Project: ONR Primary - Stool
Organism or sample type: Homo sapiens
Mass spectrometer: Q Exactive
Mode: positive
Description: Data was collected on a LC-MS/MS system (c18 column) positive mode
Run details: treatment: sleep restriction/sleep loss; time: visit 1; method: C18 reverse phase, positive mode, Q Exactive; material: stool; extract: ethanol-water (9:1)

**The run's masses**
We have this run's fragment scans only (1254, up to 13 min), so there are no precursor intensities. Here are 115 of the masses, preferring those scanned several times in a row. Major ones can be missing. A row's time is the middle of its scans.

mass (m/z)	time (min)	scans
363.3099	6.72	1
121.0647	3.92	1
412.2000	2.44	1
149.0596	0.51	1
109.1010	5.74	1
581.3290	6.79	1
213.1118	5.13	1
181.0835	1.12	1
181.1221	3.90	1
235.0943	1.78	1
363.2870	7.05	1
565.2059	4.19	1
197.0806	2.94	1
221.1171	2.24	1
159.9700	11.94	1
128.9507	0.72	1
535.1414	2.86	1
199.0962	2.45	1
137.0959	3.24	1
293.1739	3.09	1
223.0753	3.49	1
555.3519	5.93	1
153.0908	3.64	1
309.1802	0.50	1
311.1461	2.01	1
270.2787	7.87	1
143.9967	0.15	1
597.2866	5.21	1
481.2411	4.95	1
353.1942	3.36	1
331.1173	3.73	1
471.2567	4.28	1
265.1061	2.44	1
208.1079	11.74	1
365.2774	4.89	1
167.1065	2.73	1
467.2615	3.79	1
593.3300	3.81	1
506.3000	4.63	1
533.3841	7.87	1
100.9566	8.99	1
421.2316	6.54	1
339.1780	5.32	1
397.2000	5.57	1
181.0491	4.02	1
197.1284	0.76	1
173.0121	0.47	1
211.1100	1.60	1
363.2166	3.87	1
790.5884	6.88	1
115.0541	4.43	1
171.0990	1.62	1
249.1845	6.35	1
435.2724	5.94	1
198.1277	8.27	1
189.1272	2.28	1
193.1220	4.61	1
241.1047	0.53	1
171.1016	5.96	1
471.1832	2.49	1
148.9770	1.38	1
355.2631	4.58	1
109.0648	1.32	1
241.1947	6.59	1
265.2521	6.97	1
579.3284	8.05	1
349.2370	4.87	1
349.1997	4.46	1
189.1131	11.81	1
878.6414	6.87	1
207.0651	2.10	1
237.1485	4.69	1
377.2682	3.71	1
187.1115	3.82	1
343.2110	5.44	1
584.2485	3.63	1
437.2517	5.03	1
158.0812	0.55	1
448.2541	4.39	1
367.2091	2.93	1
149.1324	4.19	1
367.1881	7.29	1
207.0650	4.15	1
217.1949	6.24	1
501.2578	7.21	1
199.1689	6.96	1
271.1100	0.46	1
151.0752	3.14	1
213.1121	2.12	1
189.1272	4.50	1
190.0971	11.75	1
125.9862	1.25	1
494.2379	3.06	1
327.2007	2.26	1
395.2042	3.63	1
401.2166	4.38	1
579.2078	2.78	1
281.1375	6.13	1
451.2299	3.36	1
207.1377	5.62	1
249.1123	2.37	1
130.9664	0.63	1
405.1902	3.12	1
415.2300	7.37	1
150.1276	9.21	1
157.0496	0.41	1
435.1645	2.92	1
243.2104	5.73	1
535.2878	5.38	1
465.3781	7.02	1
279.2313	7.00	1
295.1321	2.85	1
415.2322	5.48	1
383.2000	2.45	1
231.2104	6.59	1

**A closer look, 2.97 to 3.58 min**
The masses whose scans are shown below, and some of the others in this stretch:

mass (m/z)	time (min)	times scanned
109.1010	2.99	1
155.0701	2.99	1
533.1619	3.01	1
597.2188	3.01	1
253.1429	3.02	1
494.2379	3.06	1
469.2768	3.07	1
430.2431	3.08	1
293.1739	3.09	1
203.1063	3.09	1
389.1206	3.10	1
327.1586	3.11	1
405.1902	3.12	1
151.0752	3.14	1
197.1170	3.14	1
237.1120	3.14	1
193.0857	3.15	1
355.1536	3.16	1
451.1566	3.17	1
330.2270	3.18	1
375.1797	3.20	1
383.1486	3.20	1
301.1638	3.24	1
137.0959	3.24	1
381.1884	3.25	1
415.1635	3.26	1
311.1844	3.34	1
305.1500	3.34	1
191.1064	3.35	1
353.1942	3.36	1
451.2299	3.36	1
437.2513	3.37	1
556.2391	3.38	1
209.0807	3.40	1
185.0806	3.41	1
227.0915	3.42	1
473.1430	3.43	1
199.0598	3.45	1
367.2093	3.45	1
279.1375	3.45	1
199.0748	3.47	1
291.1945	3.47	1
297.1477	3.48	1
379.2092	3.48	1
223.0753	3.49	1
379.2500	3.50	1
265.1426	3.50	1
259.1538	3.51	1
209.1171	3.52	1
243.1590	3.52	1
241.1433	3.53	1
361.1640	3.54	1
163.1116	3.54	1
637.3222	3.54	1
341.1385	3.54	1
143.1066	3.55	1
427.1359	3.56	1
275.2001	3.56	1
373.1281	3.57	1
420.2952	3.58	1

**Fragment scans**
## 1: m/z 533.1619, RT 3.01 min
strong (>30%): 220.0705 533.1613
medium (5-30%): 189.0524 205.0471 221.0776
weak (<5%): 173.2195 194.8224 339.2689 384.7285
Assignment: C24H30NaO12+; most likely C24H30O12 as [M+Na]+. No structure assigned. Estimated probability 0.85.
Peak formulas, by exact mass:
  533.1613: precursor
  221.0776: C10H14NaO4+
  220.0705: C10H13NaO4+•
  205.0471: C9H10NaO4+
  189.0524: C9H10NaO3+

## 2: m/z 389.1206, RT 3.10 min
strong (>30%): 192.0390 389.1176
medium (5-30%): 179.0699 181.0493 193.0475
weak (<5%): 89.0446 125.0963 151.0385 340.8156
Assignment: Tentative formulas, best first: C18H22NaO8+, score 0.52. If right, neutral C18H22O8, [M+Na]+. Under C18H22NaO8+: fragment formulas: 193.0475 C8H10NaO4+, 181.0493 C9H9O4+, 179.0699 C10H11O3+, 151.0385 C8H7O3+, 125.0963 C8H13O+.

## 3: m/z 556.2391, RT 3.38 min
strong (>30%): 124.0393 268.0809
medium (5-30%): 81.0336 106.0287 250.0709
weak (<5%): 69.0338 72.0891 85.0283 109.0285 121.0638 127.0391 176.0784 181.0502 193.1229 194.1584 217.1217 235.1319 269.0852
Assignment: Low-mass fragments fit 124.0393 C6H6NO2+, 81.0336 C5H5O+.

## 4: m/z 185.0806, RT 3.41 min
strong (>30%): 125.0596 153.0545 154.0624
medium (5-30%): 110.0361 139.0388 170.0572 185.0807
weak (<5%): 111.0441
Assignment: Putatively 3,4,5-Trimethoxyphenol (C9H12O4, [M+H]+): O(C)c1cc(O)cc(OC)c1OC.
Peak formulas, by exact mass:
  185.0807: precursor
  154.0624: C8H10O3+•
  153.0545: C8H9O3+ loss of CH4O
  139.0388: C7H7O3+ loss of C2H6O
  125.0596: C7H9O2+ loss of C2H4O2
  111.0441: C6H7O2+ loss of C3H6O2

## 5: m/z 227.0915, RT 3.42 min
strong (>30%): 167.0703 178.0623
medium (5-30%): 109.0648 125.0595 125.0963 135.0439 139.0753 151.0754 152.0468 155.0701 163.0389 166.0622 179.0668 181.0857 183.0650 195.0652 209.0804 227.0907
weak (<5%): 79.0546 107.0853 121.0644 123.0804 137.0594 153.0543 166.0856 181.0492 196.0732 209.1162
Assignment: C11H15O5+; most likely C11H14O5 as [M+H]+. No structure assigned. Estimated probability 0.82.
Peak formulas, by exact mass:
  227.0907: precursor
  209.0804: C11H13O4+ loss of H2O
  195.0652: C10H11O4+ loss of CH4O
  183.0650: C9H11O4+ loss of C2H4O
  181.0857: C10H13O3+ loss of CH2O2
  178.0623: C10H10O3+•
  167.0703: C9H11O3+ loss of C2H4O2
  166.0622: C9H10O3+•
  163.0389: C9H7O3+
  155.0701: C8H11O3+ loss of C3H4O2
  152.0468: C8H8O3+•
  151.0754: C9H11O2+ loss of C2H4O3
  139.0753: C8H11O2+ loss of C3H4O3
  135.0439: C8H7O2+ loss of C3H8O3
  125.0963: C8H13O+ loss of C3H2O4
  125.0595: C7H9O2+ loss of C4H6O3
  109.0648: C7H9O+ loss of C4H6O4

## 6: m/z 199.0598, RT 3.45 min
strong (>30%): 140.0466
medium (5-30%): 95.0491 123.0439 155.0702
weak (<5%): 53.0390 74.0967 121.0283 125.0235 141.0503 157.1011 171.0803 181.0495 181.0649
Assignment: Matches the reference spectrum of Syringic acid. Formula C9H10O5, ion [M+H]+, structure COc1cc(C(=O)O)cc(OC)c1O.
Peak formulas, by exact mass:
  181.0495: C9H9O4+ loss of H2O
  155.0702: C8H11O3+ loss of CO2
  140.0466: C7H8O3+•
  125.0235: C6H5O3+ loss of C3H6O2
  123.0439: C7H7O2+ loss of C2H4O3
  121.0283: C7H5O2+ loss of C2H6O3
  95.0491: C6H7O+ loss of C3H4O4
  53.0390: C4H5+ loss of C5H6O5

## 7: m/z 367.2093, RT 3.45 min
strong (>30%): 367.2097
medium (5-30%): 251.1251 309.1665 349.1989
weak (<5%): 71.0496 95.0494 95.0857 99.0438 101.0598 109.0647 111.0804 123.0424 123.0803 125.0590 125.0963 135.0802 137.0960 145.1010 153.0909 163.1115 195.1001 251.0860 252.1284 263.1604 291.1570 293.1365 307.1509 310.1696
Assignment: Reads as magnesium adduct ion (MgC16H36O5Cl+). Estimated probability 0.67.

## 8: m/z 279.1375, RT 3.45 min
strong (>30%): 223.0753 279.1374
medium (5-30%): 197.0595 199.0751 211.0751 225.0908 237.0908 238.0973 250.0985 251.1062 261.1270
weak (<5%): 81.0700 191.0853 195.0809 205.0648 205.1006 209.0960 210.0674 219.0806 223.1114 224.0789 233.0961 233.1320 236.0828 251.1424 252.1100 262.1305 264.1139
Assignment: Ion formula C19H19O2+; adduct and structure open. Estimated probability 1.00.
Peak formulas, by exact mass:
  279.1374: precursor
  261.1270: C19H17O+ loss of H2O
  251.1062: C17H15O2+ loss of C2H4
  250.0985: C17H14O2+•
  237.0908: C16H13O2+ loss of C3H6
  233.1320: C18H17+ loss of CH2O2
  233.0961: C17H13O+ loss of C2H6O
  225.0908: C15H13O2+ loss of C4H6
  223.0753: C15H11O2+ loss of C4H8
  219.0806: C16H11O+ loss of C3H8O
  211.0751: C14H11O2+ loss of C5H8
  209.0960: C15H13O+ loss of C4H6O
  205.0648: C15H9O+ loss of C4H10O
  199.0751: C13H11O2+ loss of C6H8
  197.0595: C13H9O2+ loss of C6H10
  195.0809: C14H11O+ loss of C5H8O
  81.0700: C6H9+ loss of C13H10O2

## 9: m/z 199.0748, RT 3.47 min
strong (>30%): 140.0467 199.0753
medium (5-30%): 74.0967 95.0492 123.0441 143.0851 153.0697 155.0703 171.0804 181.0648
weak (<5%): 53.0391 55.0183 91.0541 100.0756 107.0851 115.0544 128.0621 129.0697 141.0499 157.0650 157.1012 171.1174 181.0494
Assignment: Best ion formula, uncertain: C13H11O2+. This spectrum alone may not be enough to confirm it.

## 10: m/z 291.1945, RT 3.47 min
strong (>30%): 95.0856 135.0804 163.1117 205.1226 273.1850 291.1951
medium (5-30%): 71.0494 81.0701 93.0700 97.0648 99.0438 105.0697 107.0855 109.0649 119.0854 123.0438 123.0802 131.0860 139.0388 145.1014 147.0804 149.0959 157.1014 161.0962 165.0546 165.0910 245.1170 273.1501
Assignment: Ion formula C18H27O3+; adduct and structure open. Estimated probability 1.00.
Peak formulas, by exact mass:
  291.1951: precursor
  273.1850: C18H25O2+ loss of H2O
  205.1226: C13H17O2+ loss of C5H10O
  165.0910: C10H13O2+ loss of C8H14O
  165.0546: C9H9O3+ loss of C9H18
  163.1117: C11H15O+ loss of C7H12O2
  161.0962: C11H13O+ loss of C7H14O2
  157.1014: C12H13+ loss of C6H14O3
  149.0959: C10H13O+ loss of C8H14O2
  147.0804: C10H11O+ loss of C8H16O2
  145.1014: C11H13+ loss of C7H14O3
  139.0388: C7H7O3+ loss of C11H20
  135.0804: C9H11O+ loss of C9H16O2
  131.0860: C10H11+ loss of C8H16O3
  123.0802: C8H11O+ loss of C10H16O2
  123.0438: C7H7O2+ loss of C11H20O
  119.0854: C9H11+ loss of C9H16O3
  109.0649: C7H9O+ loss of C11H18O2
  107.0855: C8H11+ loss of C10H16O3
  105.0697: C8H9+ loss of C10H18O3
  99.0438: C5H7O2+ loss of C13H20O
  97.0648: C6H9O+ loss of C12H18O2
  95.0856: C7H11+ loss of C11H16O3
  93.0700: C7H9+ loss of C11H18O3
  81.0701: C6H9+
  71.0494: C4H7O+

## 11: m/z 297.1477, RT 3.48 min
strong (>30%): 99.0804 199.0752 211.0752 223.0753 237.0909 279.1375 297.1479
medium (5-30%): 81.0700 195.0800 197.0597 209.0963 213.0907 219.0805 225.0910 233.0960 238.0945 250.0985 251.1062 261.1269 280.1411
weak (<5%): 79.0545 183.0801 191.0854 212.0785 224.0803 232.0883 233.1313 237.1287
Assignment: Ion formula C19H21O3+; adduct and structure open. Estimated probability 1.00.
Peak formulas, by exact mass:
  297.1479: precursor
  279.1375: C19H19O2+ loss of H2O
  261.1269: C19H17O+ loss of 2 H2O
  251.1062: C17H15O2+ loss of C2H6O
  237.0909: C16H13O2+ loss of C3H8O
  233.0960: C17H13O+
  225.0910: C15H13O2+ loss of C4H8O
  223.0753: C15H11O2+ loss of C4H10O
  219.0805: C16H11O+
  213.0907: C14H13O2+ loss of C5H8O
  211.0752: C14H11O2+ loss of C5H10O
  209.0963: C15H13O+ loss of C4H8O2
  199.0752: C13H11O2+ loss of C6H10O
  197.0597: C13H9O2+ loss of C6H12O
  195.0800: C14H11O+ loss of C5H10O2
  99.0804: C6H11O+ loss of C13H10O2
  81.0700: C6H9+

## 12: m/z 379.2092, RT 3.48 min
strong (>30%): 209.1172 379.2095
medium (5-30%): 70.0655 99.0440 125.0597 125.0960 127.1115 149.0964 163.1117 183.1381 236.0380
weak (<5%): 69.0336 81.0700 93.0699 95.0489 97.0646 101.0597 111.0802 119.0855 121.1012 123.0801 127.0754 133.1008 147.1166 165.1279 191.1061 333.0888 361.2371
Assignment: Low-mass fragments fit 163.1117 C11H15O+, 149.0964 C10H13O+, 147.1166 C11H15+, 127.1115 C8H15O+, 127.0754 C7H11O2+, 125.0960 C8H13O+, 125.0597 C7H9O2+, 123.0801 C8H11O+, 121.1012 C9H13+, 119.0855 C9H11+, 101.0597 C5H9O2+, 99.0440 C5H7O2+, 97.0646 C6H9O+, 95.0489 C6H7O+, 93.0699 C7H9+, 81.0700 C6H9+, 70.0655 C4H8N+, 69.0336 C4H5O+.

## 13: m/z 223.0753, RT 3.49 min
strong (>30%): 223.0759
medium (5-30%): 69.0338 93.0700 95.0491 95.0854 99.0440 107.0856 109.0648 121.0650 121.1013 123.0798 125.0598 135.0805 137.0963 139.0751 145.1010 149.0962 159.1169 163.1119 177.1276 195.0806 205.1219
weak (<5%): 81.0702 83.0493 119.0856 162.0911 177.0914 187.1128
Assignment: C15H11O2+; most likely C15H10O2 as [M+H]+. No structure assigned.

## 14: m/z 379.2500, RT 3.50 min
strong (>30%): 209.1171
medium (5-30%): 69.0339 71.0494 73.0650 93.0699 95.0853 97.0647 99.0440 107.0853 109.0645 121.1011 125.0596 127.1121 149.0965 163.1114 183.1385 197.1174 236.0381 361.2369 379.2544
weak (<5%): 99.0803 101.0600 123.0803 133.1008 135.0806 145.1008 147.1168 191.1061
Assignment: Tentative formulas, best first: C19H39O5S+, score 0.09. Low-mass fragments fit 163.1114 C11H15O+, 149.0965 C10H13O+, 127.1121 C8H15O+, 125.0596 C7H9O2+, 121.1011 C9H13+, 109.0645 C7H9O+, 107.0853 C8H11+, 99.0440 C5H7O2+, 97.0647 C6H9O+, 95.0853 C7H11+, 93.0699 C7H9+, 73.0650 C4H9O+, 71.0494 C4H7O+, 69.0339 C4H5O+.

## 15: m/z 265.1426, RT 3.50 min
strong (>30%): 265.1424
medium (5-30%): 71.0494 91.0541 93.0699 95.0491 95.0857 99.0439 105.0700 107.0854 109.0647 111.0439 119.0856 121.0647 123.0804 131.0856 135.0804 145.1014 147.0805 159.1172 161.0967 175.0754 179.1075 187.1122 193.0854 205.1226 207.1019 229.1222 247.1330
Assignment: Ion formula C15H21O4+; adduct and structure open. Estimated probability 1.00.
Peak formulas, by exact mass:
  265.1424: precursor
  247.1330: C15H19O3+ loss of H2O
  229.1222: C15H17O2+ loss of 2 H2O
  207.1019: C12H15O3+ loss of C3H6O
  205.1226: C13H17O2+ loss of C2H4O2
  193.0854: C11H13O3+ loss of C4H8O
  187.1122: C13H15O+ loss of C2H6O3
  179.1075: C11H15O2+ loss of C4H6O2
  175.0754: C11H11O2+ loss of C4H10O2
  161.0967: C11H13O+ loss of C4H8O3
  159.1172: C12H15+ loss of C3H6O4
  147.0805: C10H11O+ loss of C5H10O3
  145.1014: C11H13+ loss of C4H8O4
  135.0804: C9H11O+ loss of C6H10O3
  131.0856: C10H11+ loss of C5H10O4
  123.0804: C8H11O+ loss of C7H10O3
  121.0647: C8H9O+ loss of C7H12O3
  119.0856: C9H11+ loss of C6H10O4
  111.0439: C6H7O2+ loss of C9H14O2
  109.0647: C7H9O+ loss of C8H12O3
  107.0854: C8H11+ loss of C7H10O4
  105.0700: C8H9+ loss of C7H12O4
  99.0439: C5H7O2+ loss of C10H14O2
  95.0857: C7H11+ loss of C8H10O4
  95.0491: C6H7O+ loss of C9H14O3
  93.0699: C7H9+ loss of C8H12O4
  91.0541: C7H7+ loss of C8H14O4
  71.0494: C4H7O+ loss of C11H14O3

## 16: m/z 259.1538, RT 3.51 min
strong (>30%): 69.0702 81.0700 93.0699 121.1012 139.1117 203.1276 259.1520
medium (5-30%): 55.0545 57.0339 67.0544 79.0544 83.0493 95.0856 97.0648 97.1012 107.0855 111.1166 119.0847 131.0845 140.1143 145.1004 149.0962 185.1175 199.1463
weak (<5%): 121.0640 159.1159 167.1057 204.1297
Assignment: Tentative formulas, best first: C13H23O5+, score 0.89. If right, neutral C13H22O5, [M+H]+. Under C13H23O5+: fragment formulas: 203.1276 C10H19O4+, 185.1175 C10H17O3+, 167.1057 C10H15O2+, 159.1159 C12H15+, 149.0962 C10H13O+, 145.1004 C11H13+, 139.1117 C9H15O+, 131.0845 C10H11+, 121.1012 C9H13+, 121.0640 C8H9O+, 119.0847 C9H11+, 111.1166 C8H15+, 107.0855 C8H11+, 97.1012 C7H13+, 97.0648 C6H9O+, 95.0856 C7H11+, 93.0699 C7H9+, 83.0493 C5H7O+, 81.0700 C6H9+, 79.0544 C6H7+, 69.0702 C5H9+, 67.0544 C5H7+, 57.0339 C3H5O+, 55.0545 C4H7+. Losses from the precursor: C6H10O5 to 97.1012.

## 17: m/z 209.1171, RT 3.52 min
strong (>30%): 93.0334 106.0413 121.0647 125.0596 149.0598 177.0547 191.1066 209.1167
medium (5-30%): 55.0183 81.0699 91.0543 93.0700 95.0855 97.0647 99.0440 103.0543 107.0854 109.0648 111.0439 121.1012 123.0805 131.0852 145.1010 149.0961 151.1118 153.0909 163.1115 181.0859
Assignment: Ion formula C12H17O3+; adduct and structure open. Estimated probability 0.99.
Peak formulas, by exact mass:
  209.1167: precursor
  191.1066: C12H15O2+ loss of H2O
  181.0859: C10H13O3+ loss of C2H4
  163.1115: C11H15O+ loss of CH2O2
  153.0909: C9H13O2+ loss of C3H4O
  151.1118: C10H15O+ loss of C2H2O2
  149.0961: C10H13O+ loss of C2H4O2
  149.0598: C9H9O2+ loss of C3H8O
  145.1010: C11H13+ loss of CH2O2 + H2O
  131.0852: C10H11+ loss of C2H6O3
  125.0596: C7H9O2+ loss of C5H8O
  123.0805: C8H11O+ loss of C4H6O2
  121.1012: C9H13+ loss of C3H4O3
  121.0647: C8H9O+ loss of C4H8O2
  111.0439: C6H7O2+ loss of C6H10O
  109.0648: C7H9O+ loss of C5H8O2
  107.0854: C8H11+ loss of C4H6O3
  106.0413: C7H6O+•
  103.0543: C8H7+ loss of C4H10O3
  99.0440: C5H7O2+ loss of C7H10O
  97.0647: C6H9O+ loss of C6H8O2
  95.0855: C7H11+ loss of C5H6O3
  93.0700: C7H9+ loss of C5H8O3
  93.0334: C6H5O+ loss of C6H12O2
  91.0543: C7H7+ loss of C5H10O3
  81.0699: C6H9+ loss of C6H8O3
  55.0183: C3H3O+ loss of C9H14O2

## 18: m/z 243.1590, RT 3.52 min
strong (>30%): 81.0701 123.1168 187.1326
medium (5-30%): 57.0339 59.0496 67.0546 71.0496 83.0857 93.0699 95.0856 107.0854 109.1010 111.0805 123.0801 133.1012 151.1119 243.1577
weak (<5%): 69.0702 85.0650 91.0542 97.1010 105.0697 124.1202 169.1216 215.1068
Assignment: C13H23O4+; most likely C13H22O4 as [M+H]+. No structure assigned. Estimated probability 0.96.
Peak formulas, by exact mass:
  243.1577: precursor
  187.1326: C10H19O3+ loss of C3H4O
  151.1119: C10H15O+ loss of C3H8O3
  133.1012: C10H13+
  123.1168: C9H15+ loss of C4H8O4
  123.0801: C8H11O+ loss of C5H12O3
  111.0805: C7H11O+ loss of C6H12O3
  109.1010: C8H13+ loss of C5H10O4
  107.0854: C8H11+ loss of C5H12O4
  105.0697: C8H9+
  95.0856: C7H11+ loss of C6H12O4
  93.0699: C7H9+ loss of C6H14O4
  83.0857: C6H11+ loss of C7H12O4
  81.0701: C6H9+ loss of C7H14O4
  71.0496: C4H7O+ loss of C9H16O3
  67.0546: C5H7+ loss of C8H16O4
  59.0496: C3H7O+ loss of C10H16O3
  57.0339: C3H5O+ loss of C10H18O3

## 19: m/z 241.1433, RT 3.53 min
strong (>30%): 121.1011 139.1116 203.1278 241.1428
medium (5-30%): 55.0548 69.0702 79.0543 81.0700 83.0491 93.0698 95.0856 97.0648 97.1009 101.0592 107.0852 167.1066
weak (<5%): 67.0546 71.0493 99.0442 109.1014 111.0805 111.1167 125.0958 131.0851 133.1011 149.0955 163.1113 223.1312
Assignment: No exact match. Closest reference: 10-Methoxy-10-oxodecanoic acid, COC(=O)CCCCCCCCC(=O)O ([M+H-H2O]+ 199.1329), shifted by +42.0106 (+C2H2O). Ion formula C13H21O4+. The formula is firmer than the structure.
Peak formulas, by exact mass:
  241.1428: precursor
  163.1113: C11H15O+ loss of C2H6O3
  149.0955: C10H13O+ loss of C3H8O3
  139.1116: C9H15O+ loss of C4H6O3
  131.0851: C10H11+
  125.0958: C8H13O+ loss of C5H8O3
  121.1011: C9H13+ loss of C4H8O4
  111.1167: C8H15+ loss of C5H6O4
  111.0805: C7H11O+ loss of C6H10O3
  107.0852: C8H11+ loss of C5H10O4
  101.0592: C5H9O2+ loss of C8H12O2
  99.0442: C5H7O2+ loss of C8H14O2
  97.1009: C7H13+ loss of C6H8O4
  97.0648: C6H9O+ loss of C7H12O3
  95.0856: C7H11+ loss of C6H10O4
  93.0698: C7H9+ loss of C6H12O4
  83.0491: C5H7O+ loss of C8H14O3
  81.0700: C6H9+ loss of C7H12O4
  79.0543: C6H7+ loss of C7H14O4
  71.0493: C4H7O+ loss of C9H14O3
  69.0702: C5H9+ loss of C8H12O4
  67.0546: C5H7+ loss of C8H14O4
  55.0548: C4H7+ loss of C9H14O4

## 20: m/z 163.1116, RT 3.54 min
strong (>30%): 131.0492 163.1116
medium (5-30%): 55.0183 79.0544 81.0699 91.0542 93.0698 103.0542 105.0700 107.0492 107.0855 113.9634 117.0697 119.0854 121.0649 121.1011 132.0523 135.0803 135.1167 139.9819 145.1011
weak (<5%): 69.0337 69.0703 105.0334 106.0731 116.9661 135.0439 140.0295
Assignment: Ion formula C11H15O+; adduct and structure open. Estimated probability 1.00.
Peak formulas, by exact mass:
  163.1116: precursor
  145.1011: C11H13+ loss of H2O
  135.1167: C10H15+ loss of CO
  135.0803: C9H11O+ loss of C2H4
  121.1011: C9H13+ loss of C2H2O
  121.0649: C8H9O+ loss of C3H6
  119.0854: C9H11+ loss of C2H4O
  117.0697: C9H9+ loss of C2H6O
  107.0855: C8H11+ loss of C3H4O
  107.0492: C7H7O+ loss of C4H8
  105.0700: C8H9+ loss of C3H6O
  105.0334: C7H5O+ loss of C4H10
  103.0542: C8H7+ loss of C3H8O
  93.0698: C7H9+ loss of C4H6O
  91.0542: C7H7+ loss of C4H8O
  81.0699: C6H9+ loss of C5H6O
  79.0544: C6H7+ loss of C5H8O
  69.0703: C5H9+ loss of C6H6O
  69.0337: C4H5O+ loss of C7H10
  55.0183: C3H3O+ loss of C8H12

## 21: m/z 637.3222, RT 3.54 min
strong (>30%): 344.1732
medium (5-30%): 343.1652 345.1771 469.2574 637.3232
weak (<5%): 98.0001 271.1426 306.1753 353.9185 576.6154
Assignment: C34H45N4O8+; most likely C17H22N2O4 as [2M+H]+. No structure assigned. Another ion of the same compound would help confirm this. Estimated probability 0.71.
Peak formulas, by exact mass:
  637.3232: precursor
  469.2574: C28H37O6+ loss of C6H8N4O2
  344.1732: C19H24N2O4+•
  343.1652: C19H23N2O4+

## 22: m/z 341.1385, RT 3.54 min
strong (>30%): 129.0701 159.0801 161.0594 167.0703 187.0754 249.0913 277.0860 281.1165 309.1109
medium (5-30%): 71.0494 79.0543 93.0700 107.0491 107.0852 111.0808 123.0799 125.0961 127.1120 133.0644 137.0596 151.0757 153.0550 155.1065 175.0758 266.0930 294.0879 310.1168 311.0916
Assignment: Tentative formulas, best first: C20H21O5+, score 0.74. Under C20H21O5+: assigned ions: 311.0916 C18H15O5+, 309.1109 C19H17O4+, 281.1165 C18H17O3+, 277.0860 C18H13O3+, 249.0913 C17H13O2+, 187.0754 C12H11O2+, 175.0758 C11H11O2+, 167.0703 C9H11O3+, 161.0594 C10H9O2+, 159.0801 C11H11O+, 155.1065 C9H15O2+, 153.0550 C8H9O3+, 151.0757 C9H11O2+, 137.0596 C8H9O2+, 133.0644 C9H9O+, 129.0701 C10H9+, 127.1120 C8H15O+, 125.0961 C8H13O+, 123.0799 C8H11O+, 111.0808 C7H11O+, 107.0852 C8H11+, 107.0491 C7H7O+, 93.0700 C7H9+, 79.0543 C6H7+, 71.0494 C4H7O+.

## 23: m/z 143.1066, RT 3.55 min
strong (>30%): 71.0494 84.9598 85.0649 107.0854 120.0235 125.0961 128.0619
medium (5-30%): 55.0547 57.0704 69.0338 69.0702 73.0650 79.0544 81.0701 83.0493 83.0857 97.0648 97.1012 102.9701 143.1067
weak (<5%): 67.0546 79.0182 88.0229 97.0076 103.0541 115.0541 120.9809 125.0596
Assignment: Ion formula C8H15O2+; adduct and structure open. Estimated probability 1.00.
Peak formulas, by exact mass:
  143.1067: precursor
  125.0961: C8H13O+ loss of H2O
  107.0854: C8H11+ loss of 2 H2O
  97.1012: C7H13+ loss of CH2O2
  97.0648: C6H9O+ loss of C2H6O
  85.0649: C5H9O+ loss of C3H6O
  83.0857: C6H11+ loss of C2H4O2
  83.0493: C5H7O+ loss of C3H8O
  81.0701: C6H9+ loss of C2H6O2
  79.0544: C6H7+
  73.0650: C4H9O+ loss of C4H6O
  71.0494: C4H7O+ loss of C4H8O
  69.0702: C5H9+ loss of C3H6O2
  69.0338: C4H5O+ loss of C4H10O
  57.0704: C4H9+ loss of C4H6O2
  55.0547: C4H7+ loss of C4H8O2

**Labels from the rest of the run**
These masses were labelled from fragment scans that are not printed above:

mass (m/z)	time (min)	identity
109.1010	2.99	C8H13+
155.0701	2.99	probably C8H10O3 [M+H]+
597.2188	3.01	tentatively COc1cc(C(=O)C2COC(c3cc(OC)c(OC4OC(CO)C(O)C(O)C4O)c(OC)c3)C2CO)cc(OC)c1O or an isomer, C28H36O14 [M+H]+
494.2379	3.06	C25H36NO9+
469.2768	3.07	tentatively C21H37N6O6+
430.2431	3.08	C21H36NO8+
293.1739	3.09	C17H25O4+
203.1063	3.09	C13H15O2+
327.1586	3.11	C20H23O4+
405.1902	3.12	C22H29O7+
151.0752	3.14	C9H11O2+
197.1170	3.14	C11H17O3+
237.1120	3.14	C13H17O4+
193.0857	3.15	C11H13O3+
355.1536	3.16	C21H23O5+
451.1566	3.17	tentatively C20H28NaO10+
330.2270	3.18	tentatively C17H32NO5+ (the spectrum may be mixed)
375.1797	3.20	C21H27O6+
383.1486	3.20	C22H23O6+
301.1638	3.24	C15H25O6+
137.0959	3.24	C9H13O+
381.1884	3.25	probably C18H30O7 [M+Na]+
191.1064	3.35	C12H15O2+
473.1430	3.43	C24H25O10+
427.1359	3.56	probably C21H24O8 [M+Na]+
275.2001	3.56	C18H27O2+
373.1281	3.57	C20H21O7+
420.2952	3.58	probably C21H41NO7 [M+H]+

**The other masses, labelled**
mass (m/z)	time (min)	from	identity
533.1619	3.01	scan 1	probably C24H30O12 [M+Na]+
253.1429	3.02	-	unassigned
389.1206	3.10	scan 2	unassigned
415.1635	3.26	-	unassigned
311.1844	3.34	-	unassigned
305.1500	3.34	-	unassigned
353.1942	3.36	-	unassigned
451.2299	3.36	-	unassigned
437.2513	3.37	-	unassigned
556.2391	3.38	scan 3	unassigned
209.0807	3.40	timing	probably [M+H-H2O]+ of the molecule that gives 227.0915 (C11H14O5)
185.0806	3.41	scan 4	putatively 3,4,5-Trimethoxyphenol, C9H12O4 [M+H]+
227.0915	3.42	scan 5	probably C11H14O5 [M+H]+
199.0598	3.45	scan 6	putatively Syringic acid, C9H10O5 [M+H]+
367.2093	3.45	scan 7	probably a magnesium adduct ion
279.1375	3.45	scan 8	C19H19O2+
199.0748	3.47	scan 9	tentatively C13H11O2+
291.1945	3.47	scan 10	C18H27O3+
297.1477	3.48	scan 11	C19H21O3+
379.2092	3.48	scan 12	unassigned
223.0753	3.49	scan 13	probably C15H10O2 [M+H]+
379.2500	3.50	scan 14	unassigned
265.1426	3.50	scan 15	C15H21O4+
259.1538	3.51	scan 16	unassigned
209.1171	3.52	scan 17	C12H17O3+
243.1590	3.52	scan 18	probably C13H22O4 [M+H]+
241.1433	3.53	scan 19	C13H21O4+
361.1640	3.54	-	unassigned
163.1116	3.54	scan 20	C11H15O+
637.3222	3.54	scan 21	probably C17H22N2O4 [2M+H]+
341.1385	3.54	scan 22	unassigned
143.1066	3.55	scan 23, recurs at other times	C8H15O2+ (perhaps background, or a peak's tail)

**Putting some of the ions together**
- At 3.42 min, 2 masses probably come from one molecule, C11H14O5: 227.0915 [M+H]+ and 209.0807 [M+H-H2O]+.